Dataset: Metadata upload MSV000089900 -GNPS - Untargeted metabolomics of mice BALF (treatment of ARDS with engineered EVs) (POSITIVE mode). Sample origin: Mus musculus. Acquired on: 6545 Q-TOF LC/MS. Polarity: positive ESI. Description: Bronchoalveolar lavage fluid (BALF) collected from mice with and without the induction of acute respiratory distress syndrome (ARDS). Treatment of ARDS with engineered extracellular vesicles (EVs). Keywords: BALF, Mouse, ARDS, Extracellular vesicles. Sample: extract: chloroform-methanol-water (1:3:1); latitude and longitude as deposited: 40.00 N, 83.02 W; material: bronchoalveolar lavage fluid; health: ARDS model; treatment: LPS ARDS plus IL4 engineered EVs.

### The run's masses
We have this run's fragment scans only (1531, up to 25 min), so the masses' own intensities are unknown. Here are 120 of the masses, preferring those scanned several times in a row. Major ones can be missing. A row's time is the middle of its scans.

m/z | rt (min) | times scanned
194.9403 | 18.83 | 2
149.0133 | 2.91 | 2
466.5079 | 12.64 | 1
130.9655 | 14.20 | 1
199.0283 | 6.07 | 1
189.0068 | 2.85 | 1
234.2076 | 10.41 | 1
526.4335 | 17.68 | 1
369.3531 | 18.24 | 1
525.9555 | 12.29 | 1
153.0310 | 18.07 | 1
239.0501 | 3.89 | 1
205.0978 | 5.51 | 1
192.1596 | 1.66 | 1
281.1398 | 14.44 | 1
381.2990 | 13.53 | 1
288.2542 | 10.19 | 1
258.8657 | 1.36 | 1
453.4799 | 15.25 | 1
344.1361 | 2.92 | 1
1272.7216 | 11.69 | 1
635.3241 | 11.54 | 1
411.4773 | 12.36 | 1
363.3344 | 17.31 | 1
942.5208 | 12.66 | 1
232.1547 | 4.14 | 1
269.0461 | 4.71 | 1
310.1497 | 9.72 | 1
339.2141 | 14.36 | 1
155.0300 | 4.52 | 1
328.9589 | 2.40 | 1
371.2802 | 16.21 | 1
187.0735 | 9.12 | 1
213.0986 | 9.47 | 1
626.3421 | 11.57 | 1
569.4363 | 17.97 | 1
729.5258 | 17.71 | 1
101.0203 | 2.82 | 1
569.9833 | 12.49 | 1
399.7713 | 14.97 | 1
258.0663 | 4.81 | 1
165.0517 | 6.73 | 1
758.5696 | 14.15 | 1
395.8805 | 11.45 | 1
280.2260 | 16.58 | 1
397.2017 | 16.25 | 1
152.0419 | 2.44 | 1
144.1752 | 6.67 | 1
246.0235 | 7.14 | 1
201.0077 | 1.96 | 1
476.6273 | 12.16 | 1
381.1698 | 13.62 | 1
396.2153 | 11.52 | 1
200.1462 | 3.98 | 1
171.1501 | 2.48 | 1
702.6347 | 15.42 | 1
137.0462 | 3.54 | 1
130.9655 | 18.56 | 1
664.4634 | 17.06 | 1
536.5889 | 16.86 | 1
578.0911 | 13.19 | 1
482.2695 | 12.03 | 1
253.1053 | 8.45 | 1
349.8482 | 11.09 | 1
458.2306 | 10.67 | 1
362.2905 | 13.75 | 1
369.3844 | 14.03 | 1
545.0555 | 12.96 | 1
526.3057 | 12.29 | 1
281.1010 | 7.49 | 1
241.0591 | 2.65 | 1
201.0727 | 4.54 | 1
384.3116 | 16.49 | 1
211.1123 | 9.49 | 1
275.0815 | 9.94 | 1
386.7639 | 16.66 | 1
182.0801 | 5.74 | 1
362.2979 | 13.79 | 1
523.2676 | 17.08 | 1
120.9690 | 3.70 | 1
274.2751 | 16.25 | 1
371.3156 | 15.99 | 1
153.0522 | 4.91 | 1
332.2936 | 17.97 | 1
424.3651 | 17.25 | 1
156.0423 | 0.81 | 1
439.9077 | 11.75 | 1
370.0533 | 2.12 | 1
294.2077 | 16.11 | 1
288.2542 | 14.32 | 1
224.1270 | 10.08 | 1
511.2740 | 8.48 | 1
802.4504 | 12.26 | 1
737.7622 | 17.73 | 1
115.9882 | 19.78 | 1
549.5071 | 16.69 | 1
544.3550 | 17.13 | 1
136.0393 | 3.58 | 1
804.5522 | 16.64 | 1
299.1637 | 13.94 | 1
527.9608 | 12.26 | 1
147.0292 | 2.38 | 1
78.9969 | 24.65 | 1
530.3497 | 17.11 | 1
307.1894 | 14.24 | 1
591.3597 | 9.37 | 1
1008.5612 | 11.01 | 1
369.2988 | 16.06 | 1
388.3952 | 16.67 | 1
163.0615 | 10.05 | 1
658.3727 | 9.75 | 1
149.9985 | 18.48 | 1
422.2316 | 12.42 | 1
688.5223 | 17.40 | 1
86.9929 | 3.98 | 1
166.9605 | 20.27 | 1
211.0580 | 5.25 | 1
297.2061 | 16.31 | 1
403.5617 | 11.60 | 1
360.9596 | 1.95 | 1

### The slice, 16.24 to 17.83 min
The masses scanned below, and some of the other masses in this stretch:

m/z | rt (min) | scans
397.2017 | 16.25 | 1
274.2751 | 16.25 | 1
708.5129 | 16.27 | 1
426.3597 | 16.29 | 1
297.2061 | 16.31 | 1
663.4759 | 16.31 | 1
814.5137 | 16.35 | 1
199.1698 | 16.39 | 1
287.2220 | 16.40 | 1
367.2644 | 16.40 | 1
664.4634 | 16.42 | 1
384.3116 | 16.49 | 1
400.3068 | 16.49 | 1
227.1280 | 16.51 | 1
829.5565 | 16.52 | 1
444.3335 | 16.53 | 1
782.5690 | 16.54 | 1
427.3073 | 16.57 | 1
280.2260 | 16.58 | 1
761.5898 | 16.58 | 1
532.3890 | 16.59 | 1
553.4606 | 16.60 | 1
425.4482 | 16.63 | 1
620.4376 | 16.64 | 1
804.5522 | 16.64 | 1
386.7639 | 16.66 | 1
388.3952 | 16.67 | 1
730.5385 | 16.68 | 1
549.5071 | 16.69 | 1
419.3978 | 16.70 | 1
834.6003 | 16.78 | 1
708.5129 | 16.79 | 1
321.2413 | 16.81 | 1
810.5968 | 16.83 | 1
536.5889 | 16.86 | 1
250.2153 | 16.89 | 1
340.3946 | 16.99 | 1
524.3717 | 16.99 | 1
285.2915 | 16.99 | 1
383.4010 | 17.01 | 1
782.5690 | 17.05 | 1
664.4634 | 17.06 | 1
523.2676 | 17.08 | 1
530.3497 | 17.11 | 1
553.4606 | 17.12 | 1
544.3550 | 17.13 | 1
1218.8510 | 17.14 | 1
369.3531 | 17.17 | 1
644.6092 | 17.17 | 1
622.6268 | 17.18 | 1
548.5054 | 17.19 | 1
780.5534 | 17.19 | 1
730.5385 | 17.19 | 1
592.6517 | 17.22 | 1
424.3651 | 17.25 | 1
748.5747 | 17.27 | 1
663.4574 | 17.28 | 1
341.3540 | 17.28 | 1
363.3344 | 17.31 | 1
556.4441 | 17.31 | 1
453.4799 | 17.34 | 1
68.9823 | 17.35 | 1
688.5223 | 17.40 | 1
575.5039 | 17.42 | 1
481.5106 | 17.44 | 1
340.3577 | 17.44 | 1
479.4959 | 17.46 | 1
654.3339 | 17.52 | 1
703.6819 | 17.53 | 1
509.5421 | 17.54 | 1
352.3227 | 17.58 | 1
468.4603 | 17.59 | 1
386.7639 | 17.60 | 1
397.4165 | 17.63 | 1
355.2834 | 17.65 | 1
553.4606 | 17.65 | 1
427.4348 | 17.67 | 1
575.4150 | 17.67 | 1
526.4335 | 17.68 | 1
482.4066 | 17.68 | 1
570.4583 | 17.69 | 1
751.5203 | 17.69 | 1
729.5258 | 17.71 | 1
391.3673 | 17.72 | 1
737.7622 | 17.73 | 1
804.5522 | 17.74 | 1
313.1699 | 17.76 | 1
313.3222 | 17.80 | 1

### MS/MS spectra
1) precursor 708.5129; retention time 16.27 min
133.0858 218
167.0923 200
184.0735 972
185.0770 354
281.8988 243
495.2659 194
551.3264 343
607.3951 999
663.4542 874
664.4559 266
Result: Losses from the precursor: C2H7N to 663.4542.

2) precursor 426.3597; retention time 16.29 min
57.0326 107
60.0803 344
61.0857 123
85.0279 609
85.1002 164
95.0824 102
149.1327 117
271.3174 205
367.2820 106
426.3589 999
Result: [M+H]+ of CAR 18:1, C25H47NO4 (rule-based lipid annotation). The chain is known only by its carbons and double bonds.
Peak assignments: 57.0326 = C3H5O+; 60.0803 = C3H10N+; 85.0279 = C4H5O2+; 85.1002 = C6H13+; 149.1327 = C11H17+; 367.2820 = C22H39O4+ (loss of C3H9N); 426.3589 = C25H48NO4+ (precursor)

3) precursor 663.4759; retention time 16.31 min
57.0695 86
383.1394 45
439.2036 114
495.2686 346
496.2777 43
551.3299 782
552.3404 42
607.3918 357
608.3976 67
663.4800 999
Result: Unassigned.

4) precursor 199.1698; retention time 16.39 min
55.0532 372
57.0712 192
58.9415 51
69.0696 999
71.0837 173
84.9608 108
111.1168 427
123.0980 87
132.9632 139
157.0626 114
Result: Composition C12H23O2+; not identified further. This scan alone may not settle the call. Estimated probability 0.98.
Candidates for C12H24O3 [M+H-H2O]+, with the chance of each: CC(C)C(=O)OCC(C)(C)C(O)C(C)C, p=0.10; something else, p=0.90
Peak assignments: 55.0532 = C4H7+ (loss of C8H16O2); 69.0696 = C5H9+ (loss of C7H14O2); 111.1168 = C8H15+ (loss of C4H8O2)

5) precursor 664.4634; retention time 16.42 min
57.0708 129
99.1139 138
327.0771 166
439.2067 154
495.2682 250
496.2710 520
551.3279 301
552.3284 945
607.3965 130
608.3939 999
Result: Best ion formula, uncertain: C34H66NO11+. This scan alone may not settle the call.

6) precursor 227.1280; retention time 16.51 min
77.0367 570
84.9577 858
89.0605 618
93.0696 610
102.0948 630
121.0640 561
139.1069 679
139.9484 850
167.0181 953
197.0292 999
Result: Composition C12H19O4+; not identified further. This scan alone may not settle the call. Much of the strong signal is not assigned to this ion.

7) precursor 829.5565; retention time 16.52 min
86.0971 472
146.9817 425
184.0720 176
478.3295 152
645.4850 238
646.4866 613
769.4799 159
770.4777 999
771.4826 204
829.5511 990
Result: A weak lead: PC 38:6, C46H80NO8P, [M+Na]+. The selected precursor is its M+1 isotope peak. Estimated probability 0.65.

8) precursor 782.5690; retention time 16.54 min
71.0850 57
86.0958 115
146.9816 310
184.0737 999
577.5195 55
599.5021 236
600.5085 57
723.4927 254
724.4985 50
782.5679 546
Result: Composition C42H82NNaO8P+; not identified further. Estimated probability 0.97. Class: Glycerophospholipids.
Peak assignments: 71.0850 = C5H11+; 86.0958 = C5H12N+; 146.9816 = C2H5NaO4P+; 723.4927 = C39H73NaO8P+ (loss of C3H9N); 782.5679 = C42H82NNaO8P+ (precursor)

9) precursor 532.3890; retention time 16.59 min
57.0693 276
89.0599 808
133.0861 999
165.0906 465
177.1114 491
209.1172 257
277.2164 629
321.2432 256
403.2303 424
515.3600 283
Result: [M+NH4]+ of C28H50O8, probably CC(C)(C)CC(C)(C)c1ccc(OCCOCCOCCOCCOCCOCCOCCO)cc1. Estimated probability 0.77.
Candidates for C28H50O8 [M+NH4]+, with the chance of each: CC(C)(C)CC(C)(C)c1ccc(OCCOCCOCCOCCOCCOCCOCCO)cc1, p=0.77; something else, p=0.23
Peak assignments: 57.0693 = C4H9+ from *C(C)(C)C; 165.0906 = C10H13O2+; 209.1172 = C12H17O3+; 277.2164 = C18H29O2+ from *CCOCCOc1ccc(C(C)(C)CC(C)(C)C)cc1; 403.2303 = C20H35O8+ from *c1ccc(OCCOCCOCCOCCOCCOCCOCCO)cc1; 515.3600 = C28H51O8+ (loss of NH3)

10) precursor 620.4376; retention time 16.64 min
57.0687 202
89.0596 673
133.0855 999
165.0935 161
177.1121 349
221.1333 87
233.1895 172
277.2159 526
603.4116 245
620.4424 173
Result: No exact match. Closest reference: Nonoxynol-9, CCCCCCCCCc1ccc(OCCOCCOCCOCCOCCOCCOCCOCCOCCO)cc1 ([M+NH4]+ 634.4525), shifted by -14.0157 (-CH2). That gives C32H58O10 ([M+NH4]+). The scaffold is a hypothesis.
Peak assignments: 89.0596 = C4H9O2+; 133.0855 = C6H13O3+; 177.1121 = C8H17O4+; 221.1333 = C17H17+; 233.1895 = C16H25O+; 277.2159 = C18H29O2+; 603.4116 = C32H59O10+ (loss of NH3); 620.4424 = C32H62NO10+ (precursor)

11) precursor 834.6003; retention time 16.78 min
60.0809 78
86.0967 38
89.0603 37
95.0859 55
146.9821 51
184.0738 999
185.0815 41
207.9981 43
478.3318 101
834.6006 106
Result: Likely formula C48H84NO8P ([M+H]+, ion C48H85NO8P+). Estimated probability 0.91.
Peak assignments: 60.0809 = C3H10N+; 95.0859 = C7H11+; 184.0738 = C5H15NO4P+; 185.0815 = C9H13O4+; 478.3318 = C24H49NO6P+; 834.6006 = C48H85NO8P+ (precursor)

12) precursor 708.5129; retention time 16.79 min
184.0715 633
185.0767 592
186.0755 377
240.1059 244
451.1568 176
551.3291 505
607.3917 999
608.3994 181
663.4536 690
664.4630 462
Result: Losses from the precursor: C2H7N to 663.4536.

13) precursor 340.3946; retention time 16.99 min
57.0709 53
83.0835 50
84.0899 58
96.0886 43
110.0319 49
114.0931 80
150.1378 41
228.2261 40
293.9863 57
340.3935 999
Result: Unknown.

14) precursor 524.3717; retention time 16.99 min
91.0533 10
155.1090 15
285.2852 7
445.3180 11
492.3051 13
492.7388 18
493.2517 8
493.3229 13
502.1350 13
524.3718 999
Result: Composition C26H55NO7P+; not identified further. This scan alone may not settle the call.

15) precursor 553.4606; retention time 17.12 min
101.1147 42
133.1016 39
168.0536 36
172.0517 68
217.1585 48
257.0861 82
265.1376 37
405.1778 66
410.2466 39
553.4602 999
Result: Best ion formula, uncertain: C35H62NaO3+. Another ion of the same compound would help confirm this.

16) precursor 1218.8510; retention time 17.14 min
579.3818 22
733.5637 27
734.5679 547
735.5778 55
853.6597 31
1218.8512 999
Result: [M+H]+ of C62H111N11O13; a weak lead is Cyclosporin C, CC=CCC(C)C(O)C1C(=O)NC(C(C)O)C(=O)N(C)CC(=O)N(C)C(CC(C)C)C(=O)NC(C(C)C)C(=O)N(C)C(CC(C)C)C(=O)NC(C)C(=O)NC(C)C(=O)N(C)C(CC(C)C)C(=O)N(C)C(CC(C)C)C(=O)N(C)C(C(C)C)C(=O)N1C or something close to it. Another ion of the same compound would help confirm this. Estimated probability 0.50.

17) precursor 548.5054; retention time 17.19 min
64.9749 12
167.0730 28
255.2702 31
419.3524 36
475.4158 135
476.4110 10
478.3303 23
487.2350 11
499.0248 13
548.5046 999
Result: [M+NH4]+ of C35H62O3; probably Irganox 1076, CCCCCCCCCCCCCCCCCCOC(=O)CCc1cc(C(C)(C)C)c(O)c(C(C)(C)C)c1 or a near isomer. This scan alone may not settle the call. Estimated probability 0.78.
Peak assignments: 419.3524 = C27H47O3+ (loss of C8H19N); 475.4158 = C31H55O3+ (loss of C4H11N); 476.4110 = C30H54NO3+ (loss of C5H12); 548.5046 = C35H66NO3+ (precursor)

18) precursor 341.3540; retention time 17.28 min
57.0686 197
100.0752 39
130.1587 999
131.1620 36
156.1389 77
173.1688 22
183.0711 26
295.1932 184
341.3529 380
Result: Formula candidates: C21H45N2O+, score 0.58. The first would be C21H44N2O as [M+H]+. If C21H45N2O+: peaks explained: 156.1389 C9H18NO+, 130.1587 C8H20N+.

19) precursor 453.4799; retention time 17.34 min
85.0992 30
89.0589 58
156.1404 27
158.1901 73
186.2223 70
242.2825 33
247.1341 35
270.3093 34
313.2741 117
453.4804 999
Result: Best ion formula, uncertain: C29H61N2O+. This scan alone may not settle the call.

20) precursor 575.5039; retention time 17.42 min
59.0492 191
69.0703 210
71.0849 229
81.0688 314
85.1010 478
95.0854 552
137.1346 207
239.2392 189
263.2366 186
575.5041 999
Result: No confident match or formula.

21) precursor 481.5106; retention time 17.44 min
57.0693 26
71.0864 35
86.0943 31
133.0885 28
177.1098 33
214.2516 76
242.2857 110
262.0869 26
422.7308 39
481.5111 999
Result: Likely formula C31H64N2O ([M+H]+, ion C31H65N2O+). This scan alone may not settle the call. Estimated probability 0.78.
Candidates for C31H64N2O [M+H]+, with the chance of each: 1-dodecyl-3-octadecylurea, CCCCCCCCCCCCCCCCCCNC(=O)NCCCCCCCCCCCC, p=0.17; CCCCCCCCCCCCCCCCNC(=O)NCCCCCCCCCCCCCC (in silico), p=0.14; something else, p=0.69
Peak assignments: 57.0693 = C4H9+; 71.0864 = C5H11+; 214.2516 = C14H32N+; 242.2857 = C16H36N+; 481.5111 = C31H65N2O+ (precursor)

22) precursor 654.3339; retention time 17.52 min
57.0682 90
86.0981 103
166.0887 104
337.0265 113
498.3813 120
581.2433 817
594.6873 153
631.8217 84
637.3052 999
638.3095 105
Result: Tentatively CC(C)(C)c1ccc(OP2(=O)OCC3(CO2)COP(=O)(Oc2ccc(C(C)(C)C)cc2C(C)(C)C)OC3)c(C(C)(C)C)c1 (C33H50O8P2, [M+NH4]+). This scan alone may not settle the call. Estimated probability 0.58.
Candidates for C33H50O8P2 [M+NH4]+, with the chance of each: CC(C)(C)c1ccc(OP2(=O)OCC3(CO2)COP(=O)(Oc2ccc(C(C)(C)C)cc2C(C)(C)C)OC3)c(C(C)(C)C)c1, p=0.58; something else, p=0.42
Peak assignments: 581.2433 = C29H43O8P2+ (loss of C4H11N); 637.3052 = C33H51O8P2+ (loss of NH3)

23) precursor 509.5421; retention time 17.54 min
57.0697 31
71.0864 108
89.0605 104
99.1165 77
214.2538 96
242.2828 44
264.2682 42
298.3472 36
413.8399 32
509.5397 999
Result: Best ion formula, uncertain: C33H69N2O+. Estimated probability 0.64.
Candidates for C33H68N2O [M+H]+, with the chance of each: 1-octadecyl-3-tetradecylurea, CCCCCCCCCCCCCCCCCCNC(=O)NCCCCCCCCCCCCCC, p=0.10; something else, p=0.90
Peak assignments: 57.0697 = C4H9+; 71.0864 = C5H11+; 99.1165 = C7H15+; 214.2538 = C14H32N+; 242.2828 = C16H36N+; 264.2682 = C18H34N+; 298.3472 = C20H44N+; 509.5397 = C33H69N2O+ (precursor)

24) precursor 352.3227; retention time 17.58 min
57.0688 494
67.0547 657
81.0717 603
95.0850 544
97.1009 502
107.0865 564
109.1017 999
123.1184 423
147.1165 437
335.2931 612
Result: Likely formula C22H38O2 ([M+NH4]+, ion C22H42NO2+). Estimated probability 0.83.
Peak assignments: 57.0688 = C4H9+; 67.0547 = C5H7+; 95.0850 = C7H11+; 97.1009 = C7H13+; 107.0865 = C8H11+; 109.1017 = C8H13+; 147.1165 = C11H15+; 335.2931 = C22H39O2+ (loss of NH3)

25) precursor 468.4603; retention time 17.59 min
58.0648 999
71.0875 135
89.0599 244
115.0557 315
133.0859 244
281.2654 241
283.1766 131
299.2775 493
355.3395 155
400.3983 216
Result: Losses from the precursor: C5H8 to 400.3983.

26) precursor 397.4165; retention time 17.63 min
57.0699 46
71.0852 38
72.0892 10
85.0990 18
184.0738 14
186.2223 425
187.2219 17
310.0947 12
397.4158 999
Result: Likely formula C25H52N2O ([M+H]+, ion C25H53N2O+). This scan alone may not settle the call. Estimated probability 0.92.
Candidates for C25H52N2O [M+H]+, with the chance of each: 1,3-didodecylurea, CCCCCCCCCCCCNC(=O)NCCCCCCCCCCCC, p=0.44; something else, p=0.56
Peak assignments: 57.0699 = C4H9+; 71.0852 = C5H11+; 186.2223 = C12H28N+; 397.4158 = C25H53N2O+ (precursor)

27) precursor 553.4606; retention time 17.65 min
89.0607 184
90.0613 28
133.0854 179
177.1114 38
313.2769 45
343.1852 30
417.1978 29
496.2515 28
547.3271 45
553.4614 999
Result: Best ion formula, uncertain: C35H62NaO3+. Another ion of the same compound would help confirm this.

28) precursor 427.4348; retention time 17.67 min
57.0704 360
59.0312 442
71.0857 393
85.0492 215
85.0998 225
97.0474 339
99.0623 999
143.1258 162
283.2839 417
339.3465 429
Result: Unknown.

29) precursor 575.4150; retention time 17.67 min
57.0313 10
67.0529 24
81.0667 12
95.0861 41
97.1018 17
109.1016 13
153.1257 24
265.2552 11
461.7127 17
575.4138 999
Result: Likely formula C29H60O9 ([M+Na]+, ion C29H60NaO9+). Another ion of the same compound would help confirm this. Estimated probability 0.90.
Peak assignments: 95.0861 = C7H11+; 97.1018 = C7H13+; 109.1016 = C8H13+; 153.1257 = C8H18NaO+; 575.4138 = C29H60NaO9+ (precursor)

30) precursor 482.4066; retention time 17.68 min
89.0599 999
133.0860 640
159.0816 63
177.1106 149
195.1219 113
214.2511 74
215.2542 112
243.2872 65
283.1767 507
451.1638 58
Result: Likely formula C25H52O7 ([M+NH4]+, ion C25H56NO7+). Estimated probability 0.86.
Candidates for C25H52O7 [M+NH4]+, with the chance of each: CCCCCCCCCCCCCOCCOCCOCCOCCOCCOCCO, p=0.27; CCCCCCCCCCCC(C)OCCOCCOCCOCCOCCOCCO (in silico), p=0.08; something else, p=0.65
Peak assignments: 159.0816 = C11H11O+; 195.1219 = C8H19O5+; 283.1767 = C12H27O7+ (loss of C13H29N)

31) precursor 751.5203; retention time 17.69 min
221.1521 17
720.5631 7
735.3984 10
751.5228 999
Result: Best ion formula, uncertain: C37H76NaO13+. Another ion of the same compound would help confirm this.

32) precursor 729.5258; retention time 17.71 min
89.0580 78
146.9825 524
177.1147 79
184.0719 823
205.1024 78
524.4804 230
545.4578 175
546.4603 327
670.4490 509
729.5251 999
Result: Best ion formula, uncertain: C38H76NNaO8P+. The selected precursor is its M+1 isotope peak. Estimated probability 0.64.

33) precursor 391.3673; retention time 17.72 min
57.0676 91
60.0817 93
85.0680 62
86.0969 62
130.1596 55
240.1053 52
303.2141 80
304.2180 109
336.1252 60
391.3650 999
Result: Best ion formula, uncertain: C23H48N2NaO+. Another ion of the same compound would help confirm this.

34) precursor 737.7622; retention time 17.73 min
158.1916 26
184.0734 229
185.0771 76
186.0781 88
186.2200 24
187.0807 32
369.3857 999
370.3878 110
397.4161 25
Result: Best ion formula, uncertain: C46H97N4O2+. Estimated probability 0.78.
Peak assignments: 369.3857 = C23H49N2O+

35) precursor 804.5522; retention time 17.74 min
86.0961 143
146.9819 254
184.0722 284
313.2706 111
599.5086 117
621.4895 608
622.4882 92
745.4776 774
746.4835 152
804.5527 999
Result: Probably PC 36:4, C44H80NO8P, as [M+Na]+. Estimated probability 0.83.
Peak assignments: 86.0961 = C5H12N+; 146.9819 = C2H5NaO4P+; 745.4776 = C41H71NaO8P+ (loss of C3H9N); 804.5527 = C44H80NNaO8P+ (precursor)

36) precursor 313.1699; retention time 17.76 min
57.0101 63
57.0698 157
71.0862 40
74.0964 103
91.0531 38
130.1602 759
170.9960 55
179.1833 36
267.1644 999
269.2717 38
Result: Losses from the precursor: CH2O2 to 267.1644. Formula candidates: C14H25N4O2S+, score 0.37.

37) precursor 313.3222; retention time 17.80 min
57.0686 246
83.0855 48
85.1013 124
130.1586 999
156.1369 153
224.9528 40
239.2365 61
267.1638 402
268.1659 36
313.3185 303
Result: Unassigned.

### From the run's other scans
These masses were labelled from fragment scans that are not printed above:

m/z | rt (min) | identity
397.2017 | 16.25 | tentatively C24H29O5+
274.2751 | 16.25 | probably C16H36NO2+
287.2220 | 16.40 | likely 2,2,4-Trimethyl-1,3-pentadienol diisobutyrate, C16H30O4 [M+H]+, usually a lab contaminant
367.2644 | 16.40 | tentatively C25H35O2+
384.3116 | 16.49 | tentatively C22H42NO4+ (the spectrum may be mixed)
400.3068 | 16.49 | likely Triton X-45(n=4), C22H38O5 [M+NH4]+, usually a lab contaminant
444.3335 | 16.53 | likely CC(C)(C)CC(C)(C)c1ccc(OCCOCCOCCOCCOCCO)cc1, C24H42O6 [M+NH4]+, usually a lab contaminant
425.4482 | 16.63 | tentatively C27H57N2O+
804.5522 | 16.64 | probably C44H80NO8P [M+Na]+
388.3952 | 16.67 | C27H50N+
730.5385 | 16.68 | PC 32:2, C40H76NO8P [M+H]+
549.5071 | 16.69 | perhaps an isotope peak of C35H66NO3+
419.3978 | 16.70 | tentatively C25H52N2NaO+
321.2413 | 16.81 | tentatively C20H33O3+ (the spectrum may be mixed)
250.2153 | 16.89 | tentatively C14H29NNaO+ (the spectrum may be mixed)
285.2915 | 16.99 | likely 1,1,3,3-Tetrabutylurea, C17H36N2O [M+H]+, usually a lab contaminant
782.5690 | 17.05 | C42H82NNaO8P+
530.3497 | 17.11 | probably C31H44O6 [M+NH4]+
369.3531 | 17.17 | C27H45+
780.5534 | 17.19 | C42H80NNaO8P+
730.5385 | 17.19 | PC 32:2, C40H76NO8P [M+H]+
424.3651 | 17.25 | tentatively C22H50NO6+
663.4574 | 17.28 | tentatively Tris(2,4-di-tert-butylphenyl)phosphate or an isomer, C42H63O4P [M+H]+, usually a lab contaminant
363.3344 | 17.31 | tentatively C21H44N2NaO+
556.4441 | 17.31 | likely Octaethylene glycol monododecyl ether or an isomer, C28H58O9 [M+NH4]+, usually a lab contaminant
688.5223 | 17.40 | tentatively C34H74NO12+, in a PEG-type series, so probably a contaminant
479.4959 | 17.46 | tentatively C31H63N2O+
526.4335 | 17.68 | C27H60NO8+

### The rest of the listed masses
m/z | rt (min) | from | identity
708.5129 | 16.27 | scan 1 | no label
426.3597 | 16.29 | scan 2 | CAR 18:1, C25H47NO4 [M+H]+
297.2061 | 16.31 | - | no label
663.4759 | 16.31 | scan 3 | no label
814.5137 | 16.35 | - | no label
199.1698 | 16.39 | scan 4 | probably C12H23O2+
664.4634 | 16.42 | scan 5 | tentatively C34H66NO11+
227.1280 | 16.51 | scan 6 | probably C12H19O4+ (the spectrum may be mixed)
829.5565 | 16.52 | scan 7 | perhaps an isotope peak of C46H80NNaO8P+
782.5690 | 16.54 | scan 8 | C42H82NNaO8P+
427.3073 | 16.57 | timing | probably [M+H]+ of the molecule that gives 444.3335 (likely CC(C)(C)CC(C)(C)c1ccc(OCCOCCOCCOCCOCCO)cc1), usually a lab contaminant
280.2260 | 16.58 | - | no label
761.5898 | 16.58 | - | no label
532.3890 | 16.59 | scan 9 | likely CC(C)(C)CC(C)(C)c1ccc(OCCOCCOCCOCCOCCOCCOCCO)cc1, C28H50O8 [M+NH4]+, usually a lab contaminant
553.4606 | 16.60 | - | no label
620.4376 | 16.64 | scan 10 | probably C32H58O10 [M+NH4]+
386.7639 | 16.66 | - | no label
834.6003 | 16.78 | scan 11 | probably C48H84NO8P [M+H]+
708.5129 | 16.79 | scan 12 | no label
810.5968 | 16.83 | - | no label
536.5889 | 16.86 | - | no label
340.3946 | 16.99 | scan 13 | no label
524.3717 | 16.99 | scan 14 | probably C26H55NO7P+
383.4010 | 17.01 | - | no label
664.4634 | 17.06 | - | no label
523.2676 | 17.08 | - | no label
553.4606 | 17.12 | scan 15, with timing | probably [M+Na]+ of the molecule that gives 548.5054 (likely Irganox 1076 or an isomer), usually a lab contaminant
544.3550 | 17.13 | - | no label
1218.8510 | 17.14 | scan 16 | tentatively Cyclosporin C or an isomer, C62H111N11O13 [M+H]+
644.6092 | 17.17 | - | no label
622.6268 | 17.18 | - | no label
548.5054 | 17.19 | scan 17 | likely Irganox 1076 or an isomer, C35H62O3 [M+NH4]+, usually a lab contaminant
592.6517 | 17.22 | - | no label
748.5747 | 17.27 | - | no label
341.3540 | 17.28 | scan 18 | no label
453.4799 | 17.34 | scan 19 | tentatively C29H61N2O+
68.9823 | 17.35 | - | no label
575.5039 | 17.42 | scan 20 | no label
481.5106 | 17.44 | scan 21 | probably C31H64N2O [M+H]+
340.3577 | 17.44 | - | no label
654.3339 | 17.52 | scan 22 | tentatively CC(C)(C)c1ccc(OP2(=O)OCC3(CO2)COP(=O)(Oc2ccc(C(C)(C)C)cc2C(C)(C)C)OC3)c(C(C)(C)C)c1, C33H50O8P2 [M+NH4]+, usually a lab contaminant
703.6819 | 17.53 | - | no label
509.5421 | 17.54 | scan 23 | tentatively C33H69N2O+
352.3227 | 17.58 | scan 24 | probably C22H38O2 [M+NH4]+
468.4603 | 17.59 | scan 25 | no label
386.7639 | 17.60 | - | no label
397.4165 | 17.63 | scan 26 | probably C25H52N2O [M+H]+
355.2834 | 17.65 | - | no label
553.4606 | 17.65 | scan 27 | tentatively C35H62NaO3+
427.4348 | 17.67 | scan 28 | no label
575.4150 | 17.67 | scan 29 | probably C29H60O9 [M+Na]+
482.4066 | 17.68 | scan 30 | probably C25H52O7 [M+NH4]+
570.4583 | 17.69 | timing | probably [M+NH4]+ of the molecule that gives 575.4150 (C29H60O9)
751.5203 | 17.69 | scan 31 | tentatively C37H76NaO13+
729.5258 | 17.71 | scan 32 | perhaps an isotope peak of C38H76NNaO8P+
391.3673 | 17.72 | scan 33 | tentatively C23H48N2NaO+
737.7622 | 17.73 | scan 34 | tentatively C46H97N4O2+
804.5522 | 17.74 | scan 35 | likely PC 36:4, C44H80NO8P [M+Na]+
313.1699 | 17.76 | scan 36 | no label
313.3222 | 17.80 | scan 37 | no label

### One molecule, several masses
- At 16.53 min, 2 masses probably come from one molecule, likely CC(C)(C)CC(C)(C)c1ccc(OCCOCCOCCOCCOCCO)cc1 (C24H42O6), usually a lab contaminant: 444.3335 [M+NH4]+ and 427.3073 [M+H]+.
- At 17.19 min, 2 masses probably come from one molecule, likely Irganox 1076 or an isomer (C35H62O3), usually a lab contaminant: 548.5054 [M+NH4]+ and 553.4606 [M+Na]+.
- At 17.67 min, 2 masses probably come from one molecule, C29H60O9: 575.4150 [M+Na]+ and 570.4583 [M+NH4]+.